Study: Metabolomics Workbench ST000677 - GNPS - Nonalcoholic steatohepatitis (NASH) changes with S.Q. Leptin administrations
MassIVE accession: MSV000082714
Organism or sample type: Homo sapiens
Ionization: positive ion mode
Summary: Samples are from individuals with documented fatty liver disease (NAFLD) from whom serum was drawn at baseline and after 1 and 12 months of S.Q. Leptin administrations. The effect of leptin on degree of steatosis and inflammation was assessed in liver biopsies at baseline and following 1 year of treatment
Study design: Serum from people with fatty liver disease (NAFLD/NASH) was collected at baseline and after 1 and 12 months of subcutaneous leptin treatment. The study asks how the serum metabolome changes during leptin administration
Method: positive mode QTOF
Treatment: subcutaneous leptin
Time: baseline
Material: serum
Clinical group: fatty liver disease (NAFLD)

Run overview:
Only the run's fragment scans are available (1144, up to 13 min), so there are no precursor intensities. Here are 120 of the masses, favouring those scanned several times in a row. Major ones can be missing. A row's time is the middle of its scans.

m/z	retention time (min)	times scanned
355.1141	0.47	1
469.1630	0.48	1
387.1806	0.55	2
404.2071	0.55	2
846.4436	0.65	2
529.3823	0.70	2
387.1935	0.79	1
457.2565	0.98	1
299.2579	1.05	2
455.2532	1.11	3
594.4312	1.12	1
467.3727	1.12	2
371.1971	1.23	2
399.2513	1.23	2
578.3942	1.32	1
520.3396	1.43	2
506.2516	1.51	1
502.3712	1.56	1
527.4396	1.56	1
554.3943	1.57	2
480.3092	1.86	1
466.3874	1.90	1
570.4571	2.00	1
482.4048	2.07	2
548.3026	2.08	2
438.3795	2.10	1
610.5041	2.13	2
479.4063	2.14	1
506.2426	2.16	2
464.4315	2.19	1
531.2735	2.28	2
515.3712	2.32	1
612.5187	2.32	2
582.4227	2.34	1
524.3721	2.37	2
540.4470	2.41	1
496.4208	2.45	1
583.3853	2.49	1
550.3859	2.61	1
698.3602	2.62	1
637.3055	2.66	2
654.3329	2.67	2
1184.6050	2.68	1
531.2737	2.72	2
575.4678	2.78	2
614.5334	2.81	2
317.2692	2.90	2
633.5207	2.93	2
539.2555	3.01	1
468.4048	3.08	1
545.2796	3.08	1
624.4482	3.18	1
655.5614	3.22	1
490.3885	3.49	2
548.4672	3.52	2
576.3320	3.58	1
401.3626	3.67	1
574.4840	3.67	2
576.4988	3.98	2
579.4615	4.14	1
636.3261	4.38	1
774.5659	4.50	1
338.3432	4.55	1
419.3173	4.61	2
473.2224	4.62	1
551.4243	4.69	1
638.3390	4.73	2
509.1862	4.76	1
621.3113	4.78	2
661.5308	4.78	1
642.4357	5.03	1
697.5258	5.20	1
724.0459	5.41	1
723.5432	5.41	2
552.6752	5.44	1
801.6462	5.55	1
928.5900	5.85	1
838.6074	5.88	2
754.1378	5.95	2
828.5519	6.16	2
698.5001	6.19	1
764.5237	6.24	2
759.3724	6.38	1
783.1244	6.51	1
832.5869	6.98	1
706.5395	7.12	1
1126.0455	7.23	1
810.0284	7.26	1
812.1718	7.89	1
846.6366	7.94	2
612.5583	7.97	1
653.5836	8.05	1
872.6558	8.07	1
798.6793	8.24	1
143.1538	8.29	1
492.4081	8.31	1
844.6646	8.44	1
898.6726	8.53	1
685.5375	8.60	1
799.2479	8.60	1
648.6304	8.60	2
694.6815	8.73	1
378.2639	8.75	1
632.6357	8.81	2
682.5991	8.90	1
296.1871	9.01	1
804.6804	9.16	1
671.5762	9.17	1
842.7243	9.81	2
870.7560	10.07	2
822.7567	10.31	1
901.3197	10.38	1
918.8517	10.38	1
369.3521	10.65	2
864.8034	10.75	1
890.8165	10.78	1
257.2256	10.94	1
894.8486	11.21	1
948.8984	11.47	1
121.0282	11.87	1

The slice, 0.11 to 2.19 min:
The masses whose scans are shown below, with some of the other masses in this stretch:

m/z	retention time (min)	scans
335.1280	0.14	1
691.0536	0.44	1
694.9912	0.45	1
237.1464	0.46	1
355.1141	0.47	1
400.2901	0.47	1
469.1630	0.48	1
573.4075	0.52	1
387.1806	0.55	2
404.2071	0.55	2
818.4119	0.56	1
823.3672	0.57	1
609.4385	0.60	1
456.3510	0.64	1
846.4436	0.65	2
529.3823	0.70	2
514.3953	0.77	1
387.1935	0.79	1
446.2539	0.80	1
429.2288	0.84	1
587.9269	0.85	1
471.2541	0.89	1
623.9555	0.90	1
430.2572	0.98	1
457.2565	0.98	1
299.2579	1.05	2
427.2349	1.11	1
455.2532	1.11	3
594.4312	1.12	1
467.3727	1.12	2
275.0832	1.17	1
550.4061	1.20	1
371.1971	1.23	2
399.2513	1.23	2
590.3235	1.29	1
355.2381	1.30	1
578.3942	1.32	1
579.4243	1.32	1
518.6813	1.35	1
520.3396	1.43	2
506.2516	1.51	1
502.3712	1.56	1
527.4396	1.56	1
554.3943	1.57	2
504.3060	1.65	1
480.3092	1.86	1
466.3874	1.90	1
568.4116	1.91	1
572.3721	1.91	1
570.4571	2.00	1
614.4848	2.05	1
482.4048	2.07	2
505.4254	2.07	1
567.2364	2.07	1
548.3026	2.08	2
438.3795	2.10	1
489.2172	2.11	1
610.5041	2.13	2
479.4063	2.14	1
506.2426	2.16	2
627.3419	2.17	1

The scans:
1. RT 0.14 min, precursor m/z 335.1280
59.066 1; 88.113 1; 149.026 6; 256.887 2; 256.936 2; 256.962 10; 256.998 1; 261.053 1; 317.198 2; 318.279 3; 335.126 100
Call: Tentative composition C19H20NaO4+. This ion alone may not settle the call.

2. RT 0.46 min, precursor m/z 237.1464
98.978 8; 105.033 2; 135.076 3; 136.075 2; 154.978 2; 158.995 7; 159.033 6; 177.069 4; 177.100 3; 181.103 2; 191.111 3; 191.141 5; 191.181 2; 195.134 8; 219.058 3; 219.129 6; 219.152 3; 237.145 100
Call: Mass differences fit CH2O2 to 191.141. No formula scored well. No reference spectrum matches.

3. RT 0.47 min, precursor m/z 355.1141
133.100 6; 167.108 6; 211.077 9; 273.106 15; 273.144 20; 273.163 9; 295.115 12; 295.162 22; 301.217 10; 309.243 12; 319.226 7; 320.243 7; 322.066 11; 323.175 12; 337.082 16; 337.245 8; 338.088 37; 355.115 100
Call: Small ions: 133.100 C10H13+. No formula scored well. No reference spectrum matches.

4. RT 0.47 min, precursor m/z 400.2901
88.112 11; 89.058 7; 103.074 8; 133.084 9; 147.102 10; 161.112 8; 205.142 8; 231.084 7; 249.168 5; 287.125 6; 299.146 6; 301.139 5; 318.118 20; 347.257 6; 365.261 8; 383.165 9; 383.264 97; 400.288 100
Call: Mass differences fit NH3 to 383.264. Small ions: 147.102 C7H15O3+, 88.112 C5H14N+. No formula scored well. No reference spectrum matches.

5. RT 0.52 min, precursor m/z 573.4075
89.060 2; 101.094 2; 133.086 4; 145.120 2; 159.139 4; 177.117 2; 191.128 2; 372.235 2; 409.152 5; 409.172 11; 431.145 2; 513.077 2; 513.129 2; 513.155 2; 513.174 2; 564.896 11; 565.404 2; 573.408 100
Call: Small ions: 89.060 C4H9O2+. Often a marker: 89.060 (polyethylene glycol unit); isomers are possible. No formula scored well. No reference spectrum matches.

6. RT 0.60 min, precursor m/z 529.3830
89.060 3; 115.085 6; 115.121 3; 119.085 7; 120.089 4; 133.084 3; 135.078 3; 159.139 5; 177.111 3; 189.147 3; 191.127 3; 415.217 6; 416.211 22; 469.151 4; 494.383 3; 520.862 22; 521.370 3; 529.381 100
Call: Small ions: 119.085 C9H11+, 89.060 C4H9O2+. No formula scored well. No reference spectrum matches.

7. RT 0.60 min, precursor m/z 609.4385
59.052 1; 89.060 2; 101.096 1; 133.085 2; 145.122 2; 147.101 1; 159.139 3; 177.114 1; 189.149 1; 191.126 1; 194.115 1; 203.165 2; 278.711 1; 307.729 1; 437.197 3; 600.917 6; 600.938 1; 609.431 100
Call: Small ions: 159.139 C9H19O2+, 101.096 C6H13O+, 89.060 C4H9O2+. Often a marker: 89.060 (polyethylene glycol unit); isomers are possible. No formula scored well. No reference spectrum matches.

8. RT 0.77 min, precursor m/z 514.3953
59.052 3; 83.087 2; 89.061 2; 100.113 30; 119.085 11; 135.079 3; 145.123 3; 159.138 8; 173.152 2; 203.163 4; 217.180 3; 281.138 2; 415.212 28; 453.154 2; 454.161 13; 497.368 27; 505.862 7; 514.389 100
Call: Mass differences fit NH3 to 497.368. Small ions: 159.138 C9H19O2+, 145.123 C8H17O2+, 119.085 C9H11+, 100.113 C6H14N+. No formula scored well. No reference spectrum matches.

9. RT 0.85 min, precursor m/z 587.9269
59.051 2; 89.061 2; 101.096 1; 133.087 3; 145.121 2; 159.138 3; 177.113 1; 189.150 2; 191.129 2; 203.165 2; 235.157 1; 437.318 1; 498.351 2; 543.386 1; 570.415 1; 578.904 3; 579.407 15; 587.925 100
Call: Small ions: 133.087 C6H13O3+. Often a marker: 133.087 (polyethylene glycol unit); isomers are possible. No formula scored well. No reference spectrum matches.

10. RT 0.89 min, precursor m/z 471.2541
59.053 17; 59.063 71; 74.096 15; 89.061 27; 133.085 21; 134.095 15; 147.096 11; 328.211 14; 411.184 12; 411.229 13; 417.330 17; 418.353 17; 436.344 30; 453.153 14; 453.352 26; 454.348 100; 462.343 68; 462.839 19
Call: Small ions: 74.096 C4H12N+. No formula scored well. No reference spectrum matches.

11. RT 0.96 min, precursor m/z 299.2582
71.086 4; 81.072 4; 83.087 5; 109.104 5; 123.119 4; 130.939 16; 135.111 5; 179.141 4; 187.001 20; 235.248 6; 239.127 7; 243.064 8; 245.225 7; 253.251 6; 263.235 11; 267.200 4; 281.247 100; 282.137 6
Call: Mass differences fit H2O to 281.247. Formula candidates: C18H35O3+, score 0.91. Assuming C18H35O3+: peaks explained: 281.247 C18H33O2+, 253.251 C17H33O+, 245.225 C18H29+, 71.086 C5H11+. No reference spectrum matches.

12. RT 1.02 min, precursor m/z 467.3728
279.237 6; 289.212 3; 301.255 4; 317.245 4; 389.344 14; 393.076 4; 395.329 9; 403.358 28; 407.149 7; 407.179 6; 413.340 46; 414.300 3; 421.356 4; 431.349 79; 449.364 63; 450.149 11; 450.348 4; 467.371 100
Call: Tentative composition C28H51O5+. A better scan would help confirm this.
Fragment ions:
  395.329 C28H43O+
  403.358 C27H47O2+ loss of CH2O2 + H2O
  413.340 C28H45O2+ loss of 3 H2O
  449.364 C28H49O4+ loss of H2O
  467.371 precursor

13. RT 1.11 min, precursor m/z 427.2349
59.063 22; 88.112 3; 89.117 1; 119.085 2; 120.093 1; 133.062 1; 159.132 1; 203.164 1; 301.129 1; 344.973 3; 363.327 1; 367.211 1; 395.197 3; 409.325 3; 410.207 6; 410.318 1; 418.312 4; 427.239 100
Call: Mass differences fit NH3 to 410.207. Small ions: 119.085 C9H11+, 88.112 C5H14N+. No formula scored well. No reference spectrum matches.

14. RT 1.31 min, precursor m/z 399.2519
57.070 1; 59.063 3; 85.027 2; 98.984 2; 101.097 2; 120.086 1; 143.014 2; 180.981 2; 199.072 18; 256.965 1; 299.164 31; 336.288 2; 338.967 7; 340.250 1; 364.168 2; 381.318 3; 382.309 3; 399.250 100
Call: [M+H]+ of C18H39O7P: Tri(butoxyethyl)phosphate, CCCCOCCOP(=O)(OCCOCCCC)OCCOCCCC.

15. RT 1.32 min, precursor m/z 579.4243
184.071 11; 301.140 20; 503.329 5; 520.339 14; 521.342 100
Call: Formula candidates: C32H60NaO7+, score 0.08. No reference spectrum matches.

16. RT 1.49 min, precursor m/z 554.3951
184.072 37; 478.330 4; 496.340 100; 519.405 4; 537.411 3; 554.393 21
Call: Formula candidates: C33H52N3O4+, score 0.10. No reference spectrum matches.

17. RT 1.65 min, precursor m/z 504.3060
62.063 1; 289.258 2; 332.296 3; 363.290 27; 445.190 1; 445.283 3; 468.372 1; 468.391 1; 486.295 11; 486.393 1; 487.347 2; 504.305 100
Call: Mass differences fit H2O to 486.295. Formula candidates: C25H43N3NaO6+, score 0.18. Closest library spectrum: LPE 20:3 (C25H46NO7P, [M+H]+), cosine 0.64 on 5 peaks; too weak to name it.

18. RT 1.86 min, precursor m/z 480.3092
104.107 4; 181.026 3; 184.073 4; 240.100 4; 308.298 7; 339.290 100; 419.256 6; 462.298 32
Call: Fragments are those of a lysophosphatidylethanolamine. Mass fits LPE 18:1, C23H46NO7P, as [M+H]+.
Fragment ions:
  339.290 C21H39O3+
  419.256 C21H40O6P+ loss of C2H7NO
  462.298 C23H45NO6P+ loss of H2O

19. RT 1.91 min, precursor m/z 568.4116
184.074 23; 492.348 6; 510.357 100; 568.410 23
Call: Formula candidates: C34H54N3O4+, score 0.08. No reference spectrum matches.

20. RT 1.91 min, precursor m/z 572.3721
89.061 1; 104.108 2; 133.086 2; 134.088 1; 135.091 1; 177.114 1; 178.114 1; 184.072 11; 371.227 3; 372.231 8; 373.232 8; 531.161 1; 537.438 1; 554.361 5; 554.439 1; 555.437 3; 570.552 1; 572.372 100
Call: Fragments are those of a lysophosphatidylcholine. Mass fits LPC 22:4, C30H54NO7P, as [M+H]+.
Fragment ions:
  184.072 C5H15NO4P+
  372.231 C19H35NO4P+
  373.232 C16H38O7P+
  554.361 C30H53NO6P+ loss of H2O
  572.372 precursor

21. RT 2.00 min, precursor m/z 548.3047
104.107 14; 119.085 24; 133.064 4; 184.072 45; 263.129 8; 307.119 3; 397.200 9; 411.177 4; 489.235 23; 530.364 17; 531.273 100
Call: Small ions: 119.085 C9H11+, 104.107 C5H14NO+. No formula scored well. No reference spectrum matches.

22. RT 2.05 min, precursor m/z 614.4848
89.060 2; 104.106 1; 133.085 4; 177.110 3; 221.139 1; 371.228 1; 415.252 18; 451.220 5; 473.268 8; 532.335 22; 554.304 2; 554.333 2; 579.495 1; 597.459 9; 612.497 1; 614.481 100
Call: Ion C31H68NO10+, likely [M+NH4]+ of C31H64O10; structure open.

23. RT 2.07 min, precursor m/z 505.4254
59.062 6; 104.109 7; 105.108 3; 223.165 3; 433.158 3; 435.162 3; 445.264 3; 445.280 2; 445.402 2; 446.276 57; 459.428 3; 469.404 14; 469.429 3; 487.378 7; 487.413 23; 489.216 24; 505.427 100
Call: Mass differences fit H2O to 487.413, 2 H2O to 469.404. No formula scored well. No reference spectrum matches.

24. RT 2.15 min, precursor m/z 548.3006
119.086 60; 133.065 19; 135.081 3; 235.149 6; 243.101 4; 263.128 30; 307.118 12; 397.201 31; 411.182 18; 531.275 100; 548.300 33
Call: Ion C33H42NO6+, likely [M+NH4]+ of C33H38O6; structure open.
Fragment ions:
  119.086 C9H11+
  133.065 C9H9O+
  235.149 C18H19+
  243.101 C15H15O3+
  263.128 C15H19O4+
  307.118 C16H19O6+
  397.201 C24H29O5+
  411.182 C24H27O6+
  531.275 C33H39O6+ loss of NH3
  548.300 precursor

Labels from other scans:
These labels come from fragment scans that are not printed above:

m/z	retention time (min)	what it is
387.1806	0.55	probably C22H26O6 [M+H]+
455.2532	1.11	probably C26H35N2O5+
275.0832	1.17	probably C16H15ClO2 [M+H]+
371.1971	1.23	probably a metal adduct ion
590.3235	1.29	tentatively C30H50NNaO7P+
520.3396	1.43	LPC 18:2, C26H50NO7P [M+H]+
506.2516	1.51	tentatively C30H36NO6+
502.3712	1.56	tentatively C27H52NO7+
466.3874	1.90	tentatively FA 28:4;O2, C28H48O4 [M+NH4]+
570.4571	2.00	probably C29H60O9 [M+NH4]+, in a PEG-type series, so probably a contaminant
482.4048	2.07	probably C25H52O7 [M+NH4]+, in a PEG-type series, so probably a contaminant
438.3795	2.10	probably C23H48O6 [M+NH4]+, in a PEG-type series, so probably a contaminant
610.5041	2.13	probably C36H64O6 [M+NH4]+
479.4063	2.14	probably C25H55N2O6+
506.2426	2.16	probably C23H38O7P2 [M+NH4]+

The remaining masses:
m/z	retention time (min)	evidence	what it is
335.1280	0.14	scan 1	tentatively C19H20NaO4+
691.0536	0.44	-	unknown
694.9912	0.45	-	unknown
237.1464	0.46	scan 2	unknown
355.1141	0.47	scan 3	unknown
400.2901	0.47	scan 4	unknown
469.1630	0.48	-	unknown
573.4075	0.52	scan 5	unknown
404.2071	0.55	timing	probably [M+NH4]+ of the molecule that gives 387.1806 (C22H26O6)
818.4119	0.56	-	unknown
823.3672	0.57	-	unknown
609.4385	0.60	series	likely an ethoxylated polymer, one of a series with steps of C2H4O
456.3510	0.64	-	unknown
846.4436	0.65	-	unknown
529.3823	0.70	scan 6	unknown
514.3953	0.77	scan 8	unknown
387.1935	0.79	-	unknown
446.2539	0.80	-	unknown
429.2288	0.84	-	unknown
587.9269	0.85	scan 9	unknown
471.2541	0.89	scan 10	unknown
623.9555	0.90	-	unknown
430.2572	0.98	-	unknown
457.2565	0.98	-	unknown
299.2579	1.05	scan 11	unknown
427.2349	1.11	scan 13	unknown
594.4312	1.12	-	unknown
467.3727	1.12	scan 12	tentatively C28H51O5+
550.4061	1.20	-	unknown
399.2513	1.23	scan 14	likely Tri(butoxyethyl)phosphate, C18H39O7P [M+H]+, usually a lab contaminant
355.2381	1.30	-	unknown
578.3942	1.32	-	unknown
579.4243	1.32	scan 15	unknown
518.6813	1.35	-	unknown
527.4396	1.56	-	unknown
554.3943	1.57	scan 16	unknown
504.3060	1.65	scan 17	unknown
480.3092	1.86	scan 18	LPE 18:1, C23H46NO7P [M+H]+
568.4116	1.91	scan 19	unknown
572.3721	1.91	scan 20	LPC 22:4, C30H54NO7P [M+H]+
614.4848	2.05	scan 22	probably C31H64O10 [M+NH4]+, in a PEG-type series, so probably a contaminant
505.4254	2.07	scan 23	unknown
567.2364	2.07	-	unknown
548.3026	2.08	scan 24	probably C33H38O6 [M+NH4]+
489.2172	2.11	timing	probably [M+H]+ of the molecule that gives 506.2426 (C23H38O7P2)
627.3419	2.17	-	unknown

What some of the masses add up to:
- At 0.55 min, 2 masses probably come from one molecule, C22H26O6: 387.1806 [M+H]+ and 404.2071 [M+NH4]+.
- At 2.16 min, 2 masses probably come from one molecule, C23H38O7P2: 506.2426 [M+NH4]+ and 489.2172 [M+H]+.